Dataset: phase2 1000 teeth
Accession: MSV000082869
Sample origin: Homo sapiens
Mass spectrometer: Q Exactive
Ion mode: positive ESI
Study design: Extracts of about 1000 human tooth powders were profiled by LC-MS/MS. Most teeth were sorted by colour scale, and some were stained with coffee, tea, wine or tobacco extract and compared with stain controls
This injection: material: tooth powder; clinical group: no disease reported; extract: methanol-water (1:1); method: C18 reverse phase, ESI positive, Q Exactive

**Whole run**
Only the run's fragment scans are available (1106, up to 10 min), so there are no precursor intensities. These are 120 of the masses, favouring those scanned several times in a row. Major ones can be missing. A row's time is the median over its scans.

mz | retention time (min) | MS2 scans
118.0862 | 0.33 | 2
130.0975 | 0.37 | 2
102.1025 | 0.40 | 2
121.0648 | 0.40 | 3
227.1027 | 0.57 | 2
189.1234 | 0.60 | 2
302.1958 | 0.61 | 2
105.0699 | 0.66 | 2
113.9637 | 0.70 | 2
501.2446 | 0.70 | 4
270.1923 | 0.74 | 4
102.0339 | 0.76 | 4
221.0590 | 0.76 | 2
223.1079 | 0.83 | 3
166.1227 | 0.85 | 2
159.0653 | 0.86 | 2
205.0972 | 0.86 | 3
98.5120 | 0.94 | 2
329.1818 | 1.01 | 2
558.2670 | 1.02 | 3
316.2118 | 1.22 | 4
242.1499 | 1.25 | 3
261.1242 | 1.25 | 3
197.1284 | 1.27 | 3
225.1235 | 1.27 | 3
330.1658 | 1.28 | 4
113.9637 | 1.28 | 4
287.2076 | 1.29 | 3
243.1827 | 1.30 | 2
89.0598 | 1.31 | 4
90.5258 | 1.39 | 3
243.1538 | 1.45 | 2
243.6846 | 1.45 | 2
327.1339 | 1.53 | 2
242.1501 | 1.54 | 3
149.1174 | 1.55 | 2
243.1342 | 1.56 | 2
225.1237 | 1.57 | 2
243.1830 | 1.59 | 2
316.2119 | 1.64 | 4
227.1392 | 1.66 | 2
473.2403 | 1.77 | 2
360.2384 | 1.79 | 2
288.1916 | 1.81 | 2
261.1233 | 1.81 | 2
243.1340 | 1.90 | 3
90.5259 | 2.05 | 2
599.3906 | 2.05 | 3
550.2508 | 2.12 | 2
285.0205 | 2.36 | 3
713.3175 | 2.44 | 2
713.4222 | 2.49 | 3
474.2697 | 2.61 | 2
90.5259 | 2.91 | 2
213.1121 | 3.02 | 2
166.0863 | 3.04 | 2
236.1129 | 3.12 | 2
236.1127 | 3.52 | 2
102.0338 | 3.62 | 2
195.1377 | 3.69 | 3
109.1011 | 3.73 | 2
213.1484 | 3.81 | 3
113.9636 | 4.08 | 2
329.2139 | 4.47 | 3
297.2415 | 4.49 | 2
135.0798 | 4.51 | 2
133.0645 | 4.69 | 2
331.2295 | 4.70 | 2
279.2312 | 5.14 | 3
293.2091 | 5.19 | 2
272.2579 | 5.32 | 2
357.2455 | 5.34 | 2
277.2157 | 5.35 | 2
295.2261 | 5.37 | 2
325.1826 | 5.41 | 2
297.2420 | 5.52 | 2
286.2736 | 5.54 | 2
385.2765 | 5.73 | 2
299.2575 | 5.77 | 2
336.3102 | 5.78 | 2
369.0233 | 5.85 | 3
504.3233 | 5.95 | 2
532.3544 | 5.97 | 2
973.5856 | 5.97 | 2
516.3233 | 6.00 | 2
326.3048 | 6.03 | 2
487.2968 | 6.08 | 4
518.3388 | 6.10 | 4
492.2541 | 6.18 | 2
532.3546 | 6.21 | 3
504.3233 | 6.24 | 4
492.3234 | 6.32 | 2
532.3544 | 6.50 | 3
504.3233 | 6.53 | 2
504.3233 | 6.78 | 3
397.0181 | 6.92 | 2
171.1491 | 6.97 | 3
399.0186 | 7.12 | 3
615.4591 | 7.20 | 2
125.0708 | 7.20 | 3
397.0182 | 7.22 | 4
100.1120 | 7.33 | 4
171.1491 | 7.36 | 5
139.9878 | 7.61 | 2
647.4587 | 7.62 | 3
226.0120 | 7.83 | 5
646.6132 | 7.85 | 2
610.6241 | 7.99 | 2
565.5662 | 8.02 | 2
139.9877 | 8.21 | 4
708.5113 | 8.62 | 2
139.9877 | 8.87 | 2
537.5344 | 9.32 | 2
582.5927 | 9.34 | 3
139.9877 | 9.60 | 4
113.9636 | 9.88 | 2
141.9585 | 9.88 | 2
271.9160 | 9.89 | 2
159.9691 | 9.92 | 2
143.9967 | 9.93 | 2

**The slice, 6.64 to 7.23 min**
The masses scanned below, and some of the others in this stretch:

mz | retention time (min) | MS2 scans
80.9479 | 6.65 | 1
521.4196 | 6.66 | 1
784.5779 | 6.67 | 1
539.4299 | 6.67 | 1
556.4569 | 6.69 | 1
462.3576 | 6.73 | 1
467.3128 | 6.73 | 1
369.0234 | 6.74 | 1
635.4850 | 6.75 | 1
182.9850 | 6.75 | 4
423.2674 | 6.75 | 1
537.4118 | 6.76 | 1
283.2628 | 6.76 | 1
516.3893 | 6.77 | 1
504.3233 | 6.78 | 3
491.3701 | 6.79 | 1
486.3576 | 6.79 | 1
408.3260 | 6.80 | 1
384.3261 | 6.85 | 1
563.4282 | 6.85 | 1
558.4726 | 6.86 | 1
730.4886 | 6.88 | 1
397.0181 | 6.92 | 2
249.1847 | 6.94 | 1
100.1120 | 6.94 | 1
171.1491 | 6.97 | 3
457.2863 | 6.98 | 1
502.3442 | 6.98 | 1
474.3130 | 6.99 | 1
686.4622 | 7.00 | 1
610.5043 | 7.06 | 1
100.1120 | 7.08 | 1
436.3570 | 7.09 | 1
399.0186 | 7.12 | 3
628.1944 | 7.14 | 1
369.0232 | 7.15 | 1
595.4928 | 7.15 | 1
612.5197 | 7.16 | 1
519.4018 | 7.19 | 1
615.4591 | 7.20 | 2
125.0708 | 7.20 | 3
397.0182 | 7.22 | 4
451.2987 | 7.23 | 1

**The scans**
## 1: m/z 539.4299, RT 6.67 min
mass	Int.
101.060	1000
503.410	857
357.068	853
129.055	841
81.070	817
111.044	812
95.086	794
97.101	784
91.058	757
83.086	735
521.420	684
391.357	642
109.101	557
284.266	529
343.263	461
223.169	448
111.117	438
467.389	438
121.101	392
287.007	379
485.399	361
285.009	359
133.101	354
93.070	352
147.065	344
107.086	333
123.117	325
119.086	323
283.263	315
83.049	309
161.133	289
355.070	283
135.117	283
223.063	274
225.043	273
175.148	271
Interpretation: Tentative composition C32H59O6+. Another ion of the same compound would help confirm this.
Peaks: 81.070: C6H9+ | 83.049: C5H7O+ | 83.086: C6H11+ | 93.070: C7H9+ | 95.086: C7H11+ | 97.101: C7H13+ | 101.060: C5H9O2+ | 107.086: C8H11+ | 109.101: C8H13+ | 111.044: C6H7O2+ | 111.117: C8H15+ | 119.086: C9H11+ | 121.101: C9H13+ | 123.117: C9H15+ | 129.055: C6H9O3+ | 133.101: C10H13+ | 135.117: C10H15+ | 147.065: C6H11O4+ | 161.133: C12H17+ | 175.148: C13H19+ | 223.169: C14H23O2+ | 283.263: C18H35O2+ | 391.357: C26H47O2+ | 467.389: C32H51O2+ | 485.399: C32H53O3+ (loss of 3 H2O) | 503.410: C32H55O4+ (loss of 2 H2O) | 521.420: C32H57O5+ (loss of H2O)

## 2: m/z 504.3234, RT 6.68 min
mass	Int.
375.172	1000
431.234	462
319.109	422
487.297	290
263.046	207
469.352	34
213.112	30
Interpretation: Tentatively CC(C)(C)c1cc2c(c(C(C)(C)C)c1)OP(=O)(O)Oc1c(cc(C(C)(C)C)cc1C(C)(C)C)C2 (C29H43O4P, [M+NH4]+).
Candidates for C29H43O4P [M+NH4]+, with the chance of each: CC(C)(C)c1cc2c(c(C(C)(C)C)c1)OP(=O)(O)Oc1c(cc(C(C)(C)C)cc1C(C)(C)C)C2, p=0.63 | none of these, p=0.37
Peaks: 263.046: C13H12O4P+ | 319.109: C17H20O4P+ | 375.172: C21H28O4P+ | 431.234: C25H36O4P+ (loss of C4H11N) | 487.297: C29H44O4P+ (loss of NH3)

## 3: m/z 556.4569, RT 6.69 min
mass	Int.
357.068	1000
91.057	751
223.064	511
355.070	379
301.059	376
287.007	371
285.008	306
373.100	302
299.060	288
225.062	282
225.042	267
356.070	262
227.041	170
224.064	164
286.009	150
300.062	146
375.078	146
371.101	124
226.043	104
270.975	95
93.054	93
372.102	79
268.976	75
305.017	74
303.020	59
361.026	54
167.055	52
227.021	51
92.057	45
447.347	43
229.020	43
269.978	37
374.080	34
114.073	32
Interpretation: Ion formula C32H62NO6+; adduct and structure open. A better scan would help confirm this. Some main peaks are unassigned, so the spectrum may be mixed.

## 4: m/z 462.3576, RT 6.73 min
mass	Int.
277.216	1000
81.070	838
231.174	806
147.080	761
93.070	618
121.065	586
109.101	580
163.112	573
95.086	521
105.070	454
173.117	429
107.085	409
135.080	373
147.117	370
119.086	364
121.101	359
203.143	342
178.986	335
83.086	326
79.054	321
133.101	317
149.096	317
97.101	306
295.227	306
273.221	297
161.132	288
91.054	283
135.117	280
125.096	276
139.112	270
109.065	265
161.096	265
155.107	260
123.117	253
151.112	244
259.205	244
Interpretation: Ranked ion formulas (unconfirmed): C28H48NO4+, score 0.89. Top candidate: [M+H]+ of C28H47NO4. Under C28H48NO4+: assigned ions: 295.227 C18H31O3+, 277.216 C18H29O2+, 273.221 C19H29O+, 259.205 C18H27O+, 231.174 C16H23O+, 203.143 C14H19O+, 173.117 C9H17O3+, 163.112 C11H15O+, 161.132 C12H17+, 161.096 C11H13O+, 155.107 C9H15O2+, 151.112 C10H15O+, 149.096 C10H13O+, 147.117 C11H15+, 147.080 C10H11O+, 139.112 C9H15O+, 135.117 C10H15+, 135.080 C9H11O+, 133.101 C10H13+, 125.096 C8H13O+, 123.117 C9H15+, 121.101 C9H13+, 121.065 C8H9O+, 119.086 C9H11+, 109.101 C8H13+, 109.065 C7H9O+, 107.085 C8H11+, 105.070 C8H9+, 97.101 C7H13+, 95.086 C7H11+, 93.070 C7H9+, 91.054 C7H7+, 83.086 C6H11+, 81.070 C6H9+, 79.054 C6H7+.

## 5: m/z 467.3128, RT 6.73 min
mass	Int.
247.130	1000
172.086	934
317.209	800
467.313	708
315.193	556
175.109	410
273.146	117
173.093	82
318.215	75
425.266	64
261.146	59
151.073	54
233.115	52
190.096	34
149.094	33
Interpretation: Ion formula C23H48O7P+; adduct and structure open. A better scan would help confirm this.

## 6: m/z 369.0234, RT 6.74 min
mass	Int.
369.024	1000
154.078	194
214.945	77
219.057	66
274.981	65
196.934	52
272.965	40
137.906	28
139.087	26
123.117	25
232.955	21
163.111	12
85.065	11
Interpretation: Reads as inorganic or metal-containing ion.

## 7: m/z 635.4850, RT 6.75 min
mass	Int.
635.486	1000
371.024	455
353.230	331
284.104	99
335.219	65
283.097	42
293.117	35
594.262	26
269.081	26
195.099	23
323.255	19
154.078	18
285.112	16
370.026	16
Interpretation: Ion formula C36H68NaO7+; adduct and structure open.

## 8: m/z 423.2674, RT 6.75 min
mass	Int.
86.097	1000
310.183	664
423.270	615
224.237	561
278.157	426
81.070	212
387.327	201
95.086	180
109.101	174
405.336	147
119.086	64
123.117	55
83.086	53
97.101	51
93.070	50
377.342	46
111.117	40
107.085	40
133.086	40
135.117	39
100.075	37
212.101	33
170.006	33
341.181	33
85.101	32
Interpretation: Ranked ion formulas (unconfirmed): C23H39N2O3S+, score 0.32. Small ions: 123.117 C9H15+, 119.086 C9H11+, 109.101 C8H13+, 97.101 C7H13+, 95.086 C7H11+, 86.097 C5H12N+, 83.086 C6H11+, 81.070 C6H9+.

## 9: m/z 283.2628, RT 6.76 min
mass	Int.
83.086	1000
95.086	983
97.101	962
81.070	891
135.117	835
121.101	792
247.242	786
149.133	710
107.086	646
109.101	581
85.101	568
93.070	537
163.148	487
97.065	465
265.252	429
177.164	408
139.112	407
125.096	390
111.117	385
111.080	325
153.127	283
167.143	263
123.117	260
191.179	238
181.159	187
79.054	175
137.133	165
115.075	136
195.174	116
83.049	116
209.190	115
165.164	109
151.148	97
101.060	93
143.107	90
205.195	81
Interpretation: Likely formula C18H34O2 ([M+H]+, ion C18H35O2+). Class: Fatty Acyls.
Peaks: 79.054: C6H7+ | 81.070: C6H9+ | 83.049: C5H7O+ | 83.086: C6H11+ | 85.101: C6H13+ | 93.070: C7H9+ | 95.086: C7H11+ | 97.065: C6H9O+ | 97.101: C7H13+ | 101.060: C5H9O2+ | 107.086: C8H11+ | 109.101: C8H13+ | 111.080: C7H11O+ | 111.117: C8H15+ | 115.075: C6H11O2+ | 121.101: C9H13+ | 123.117: C9H15+ | 125.096: C8H13O+ | 135.117: C10H15+ | 137.133: C10H17+ | 139.112: C9H15O+ | 143.107: C8H15O2+ | 149.133: C11H17+ | 151.148: C11H19+ | 153.127: C10H17O+ | 165.164: C12H21+ | 167.143: C11H19O+ | 181.159: C12H21O+ | 195.174: C13H23O+ (loss of C5H12O) | 205.195: C15H25+ | 209.190: C14H25O+ (loss of C4H10O) | 247.242: C18H31+ (loss of 2 H2O) | 265.252: C18H33O+ (loss of H2O)

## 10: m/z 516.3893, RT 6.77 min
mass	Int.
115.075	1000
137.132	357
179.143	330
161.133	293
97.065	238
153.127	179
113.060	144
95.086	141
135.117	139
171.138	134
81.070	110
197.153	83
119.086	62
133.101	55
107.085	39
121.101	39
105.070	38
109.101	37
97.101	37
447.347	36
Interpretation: Tentative composition C28H54NO7+.
Peaks: 81.070: C6H9+ | 95.086: C7H11+ | 97.065: C6H9O+ | 113.060: C6H9O2+ | 115.075: C6H11O2+ | 119.086: C9H11+ | 133.101: C10H13+ | 135.117: C10H15+ | 137.132: C10H17+ | 153.127: C10H17O+ | 161.133: C12H17+ | 171.138: C10H19O2+ | 179.143: C12H19O+ | 197.153: C12H21O2+

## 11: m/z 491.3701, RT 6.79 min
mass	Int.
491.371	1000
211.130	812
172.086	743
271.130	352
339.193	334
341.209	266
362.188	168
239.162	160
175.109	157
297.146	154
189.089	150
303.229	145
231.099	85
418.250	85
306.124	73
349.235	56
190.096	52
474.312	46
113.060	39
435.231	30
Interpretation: Tentative composition C28H52NaO5+. A better scan would help confirm this.
Peaks: 113.060: C6H9O2+ | 175.109: C10H16NaO+ | 189.089: C10H14NaO2+ | 211.130: C10H20NaO3+ | 239.162: C12H24NaO3+ | 303.229: C18H32NaO2+ | 349.235: C19H34NaO4+ | 491.371: C28H52NaO5+ (precursor)

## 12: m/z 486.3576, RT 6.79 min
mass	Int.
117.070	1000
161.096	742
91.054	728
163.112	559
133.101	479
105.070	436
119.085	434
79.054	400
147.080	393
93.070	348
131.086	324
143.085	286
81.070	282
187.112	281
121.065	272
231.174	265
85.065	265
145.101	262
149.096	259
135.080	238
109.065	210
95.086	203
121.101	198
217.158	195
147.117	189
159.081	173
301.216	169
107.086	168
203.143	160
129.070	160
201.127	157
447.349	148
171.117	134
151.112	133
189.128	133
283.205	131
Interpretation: Tentative composition C30H48NO4+.
Peaks: 79.054: C6H7+ | 81.070: C6H9+ | 85.065: C5H9O+ | 91.054: C7H7+ | 93.070: C7H9+ | 95.086: C7H11+ | 105.070: C8H9+ | 107.086: C8H11+ | 109.065: C7H9O+ | 117.070: C9H9+ | 119.085: C9H11+ | 121.065: C8H9O+ | 121.101: C9H13+ | 129.070: C10H9+ | 131.086: C10H11+ | 133.101: C10H13+ | 135.080: C9H11O+ | 143.085: C11H11+ | 145.101: C11H13+ | 147.080: C10H11O+ | 147.117: C11H15+ | 149.096: C10H13O+ | 151.112: C10H15O+ | 159.081: C11H11O+ | 161.096: C11H13O+ | 163.112: C11H15O+ | 171.117: C13H15+ | 187.112: C13H15O+ | 189.128: C13H17O+ | 201.127: C14H17O+ | 203.143: C14H19O+ | 217.158: C15H21O+ | 231.174: C16H23O+ | 283.205: C20H27O+ | 301.216: C20H29O2+ | 447.349: C28H47O4+ (loss of C2HN)

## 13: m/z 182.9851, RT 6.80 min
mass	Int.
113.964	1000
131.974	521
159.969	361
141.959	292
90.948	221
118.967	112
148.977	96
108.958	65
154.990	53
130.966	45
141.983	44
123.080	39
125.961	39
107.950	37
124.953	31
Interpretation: Reads as inorganic or metal-containing ion.

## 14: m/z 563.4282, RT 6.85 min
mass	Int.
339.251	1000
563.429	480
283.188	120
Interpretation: Tentative composition C32H60NaO6+.
Peaks: 283.188: C14H28NaO4+ | 339.251: C18H36NaO4+ | 563.429: C32H60NaO6+ (precursor)

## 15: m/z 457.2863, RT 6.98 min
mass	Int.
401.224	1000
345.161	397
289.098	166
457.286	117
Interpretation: Likely formula C28H41O3P ([M+H]+, ion C28H42O3P+).
Candidates for C28H41O3P [M+H]+, with the chance of each: CC(C)(C)c1cc(C(C)(C)C)c2op(O)oc3c(C(C)(C)C)cc(C(C)(C)C)cc3c2c1, p=0.27 | none of these, p=0.73
Peaks: 289.098: C16H18O3P+ | 345.161: C20H26O3P+ | 401.224: C24H34O3P+ (loss of C4H8) | 457.286: C28H42O3P+ (precursor)

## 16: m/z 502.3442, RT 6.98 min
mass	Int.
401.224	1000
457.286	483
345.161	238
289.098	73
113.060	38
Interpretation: Ranked ion formulas (unconfirmed): C30H49NO3P+, score 0.24. Mass differences fit C2H7N to 457.286.

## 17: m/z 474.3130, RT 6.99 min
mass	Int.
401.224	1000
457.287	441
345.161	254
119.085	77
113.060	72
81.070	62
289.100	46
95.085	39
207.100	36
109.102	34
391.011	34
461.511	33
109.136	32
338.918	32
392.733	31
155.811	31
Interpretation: Appears at about the same time as scan 15, and the two masses fit one molecule, C28H41O3P, as [M+H]+ there and [M+NH4]+ here. That would make the ion C28H45NO3P+.
Peaks: 81.070: C6H9+ | 119.085: C9H11+ | 345.161: C20H26O3P+ | 401.224: C24H34O3P+ (loss of C4H11N) | 457.287: C28H42O3P+ (loss of NH3)

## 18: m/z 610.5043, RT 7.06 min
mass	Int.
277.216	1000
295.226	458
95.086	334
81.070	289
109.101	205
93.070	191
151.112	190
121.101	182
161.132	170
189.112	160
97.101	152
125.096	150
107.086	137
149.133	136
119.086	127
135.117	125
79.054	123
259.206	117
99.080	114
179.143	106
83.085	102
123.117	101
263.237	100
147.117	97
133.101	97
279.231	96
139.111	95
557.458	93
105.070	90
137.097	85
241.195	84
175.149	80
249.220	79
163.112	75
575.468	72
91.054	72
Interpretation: Likely formula C36H64O6 ([M+NH4]+, ion C36H68NO6+).
Peaks: 79.054: C6H7+ | 81.070: C6H9+ | 83.085: C6H11+ | 91.054: C7H7+ | 93.070: C7H9+ | 95.086: C7H11+ | 97.101: C7H13+ | 99.080: C6H11O+ | 105.070: C8H9+ | 107.086: C8H11+ | 109.101: C8H13+ | 119.086: C9H11+ | 121.101: C9H13+ | 123.117: C9H15+ | 125.096: C8H13O+ | 133.101: C10H13+ | 135.117: C10H15+ | 137.097: C9H13O+ | 139.111: C9H15O+ | 147.117: C11H15+ | 149.133: C11H17+ | 151.112: C10H15O+ | 161.132: C12H17+ | 163.112: C11H15O+ | 175.149: C13H19+ | 179.143: C12H19O+ | 189.112: C9H17O4+ | 241.195: C18H25+ | 249.220: C17H29O+ | 259.206: C18H27O+ | 263.237: C18H31O+ | 277.216: C18H29O2+ | 279.231: C18H31O2+ | 295.226: C18H31O3+ | 557.458: C36H61O4+ (loss of 2 H2O + NH3) | 575.468: C36H63O5+ (loss of H2O + NH3)

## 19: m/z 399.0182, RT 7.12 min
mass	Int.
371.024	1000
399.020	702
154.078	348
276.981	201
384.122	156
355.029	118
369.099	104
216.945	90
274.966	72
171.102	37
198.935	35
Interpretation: Ranked ion formulas (unconfirmed): C19H13O6P2+, score 0.15. Mass differences fit CO to 371.024, CO2 to 355.029.

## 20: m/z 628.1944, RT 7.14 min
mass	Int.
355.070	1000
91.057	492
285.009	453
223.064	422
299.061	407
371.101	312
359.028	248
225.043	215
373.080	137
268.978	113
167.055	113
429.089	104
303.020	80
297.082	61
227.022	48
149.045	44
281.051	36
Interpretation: Reads as siloxane background ion.

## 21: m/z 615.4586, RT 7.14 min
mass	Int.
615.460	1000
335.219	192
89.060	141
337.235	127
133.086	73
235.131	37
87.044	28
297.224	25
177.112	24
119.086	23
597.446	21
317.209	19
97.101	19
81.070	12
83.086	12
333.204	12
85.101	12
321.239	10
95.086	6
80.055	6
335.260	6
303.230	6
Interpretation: Likely formula C36H64O6 ([M+Na]+, ion C36H64NaO6+).
Peaks: 81.070: C6H9+ | 83.086: C6H11+ | 85.101: C6H13+ | 87.044: C4H7O2+ | 97.101: C7H13+ | 119.086: C9H11+ | 235.131: C12H20NaO3+ | 317.209: C18H30NaO3+ | 321.239: C18H34NaO3+ | 333.204: C18H30NaO4+ | 335.219: C18H32NaO4+ | 337.235: C18H34NaO4+ | 597.446: C36H62NaO5+ (loss of H2O) | 615.460: C36H64NaO6+ (precursor)

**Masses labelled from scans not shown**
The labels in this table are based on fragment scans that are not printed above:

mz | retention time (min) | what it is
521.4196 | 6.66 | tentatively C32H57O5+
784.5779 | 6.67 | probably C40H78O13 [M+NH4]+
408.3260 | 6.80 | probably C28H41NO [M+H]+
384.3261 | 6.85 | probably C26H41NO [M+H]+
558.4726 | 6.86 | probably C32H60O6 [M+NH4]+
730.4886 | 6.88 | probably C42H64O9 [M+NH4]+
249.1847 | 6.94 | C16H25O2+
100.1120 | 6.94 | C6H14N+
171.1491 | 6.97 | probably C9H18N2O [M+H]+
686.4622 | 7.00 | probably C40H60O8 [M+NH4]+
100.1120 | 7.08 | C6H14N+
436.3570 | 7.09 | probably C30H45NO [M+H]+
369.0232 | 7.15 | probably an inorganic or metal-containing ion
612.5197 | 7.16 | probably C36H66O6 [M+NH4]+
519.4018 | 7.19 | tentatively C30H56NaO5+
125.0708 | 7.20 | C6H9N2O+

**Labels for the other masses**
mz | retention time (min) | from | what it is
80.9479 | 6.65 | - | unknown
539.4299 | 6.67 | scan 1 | tentatively C32H59O6+
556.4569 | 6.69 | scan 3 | probably C32H62NO6+ (the spectrum may be mixed)
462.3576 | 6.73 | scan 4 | unknown
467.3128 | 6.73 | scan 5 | probably C23H48O7P+
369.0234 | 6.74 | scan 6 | probably an inorganic or metal-containing ion
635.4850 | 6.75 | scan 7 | probably C36H68NaO7+
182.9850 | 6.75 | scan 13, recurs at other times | probably an inorganic or metal-containing ion (perhaps background, or a peak's tail)
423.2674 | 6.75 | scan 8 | unknown
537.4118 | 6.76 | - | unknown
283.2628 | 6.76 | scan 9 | probably C18H34O2 [M+H]+
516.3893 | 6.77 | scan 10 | tentatively C28H54NO7+
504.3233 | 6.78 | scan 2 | tentatively CC(C)(C)c1cc2c(c(C(C)(C)C)c1)OP(=O)(O)Oc1c(cc(C(C)(C)C)cc1C(C)(C)C)C2, C29H43O4P [M+NH4]+, usually a lab contaminant
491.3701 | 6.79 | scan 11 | tentatively C28H52NaO5+
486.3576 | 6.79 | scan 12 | tentatively C30H48NO4+
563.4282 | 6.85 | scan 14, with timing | probably [M+Na]+ of the molecule that gives 558.4726 (C32H60O6)
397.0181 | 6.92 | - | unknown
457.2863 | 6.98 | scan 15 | probably C28H41O3P [M+H]+
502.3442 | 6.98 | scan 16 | unknown
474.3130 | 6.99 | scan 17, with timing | probably [M+NH4]+ of the molecule that gives 457.2863 (C28H41O3P)
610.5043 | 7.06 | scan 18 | probably C36H64O6 [M+NH4]+
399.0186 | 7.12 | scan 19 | unknown
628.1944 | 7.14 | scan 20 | probably a siloxane background ion
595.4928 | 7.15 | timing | probably [M+H]+ of the molecule that gives 612.5197 (C36H66O6)
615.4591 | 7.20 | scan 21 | probably C36H64O6 [M+Na]+
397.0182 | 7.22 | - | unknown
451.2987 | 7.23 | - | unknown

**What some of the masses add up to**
- At 6.86 min, 2 masses probably come from one molecule, C32H60O6: 558.4726 [M+NH4]+ and 563.4282 [M+Na]+.
- At 6.98 min, 2 masses probably come from one molecule, C28H41O3P: 457.2863 [M+H]+ and 474.3130 [M+NH4]+.
- At 7.16 min, 2 masses probably come from one molecule, C36H66O6: 612.5197 [M+NH4]+ and 595.4928 [M+H]+.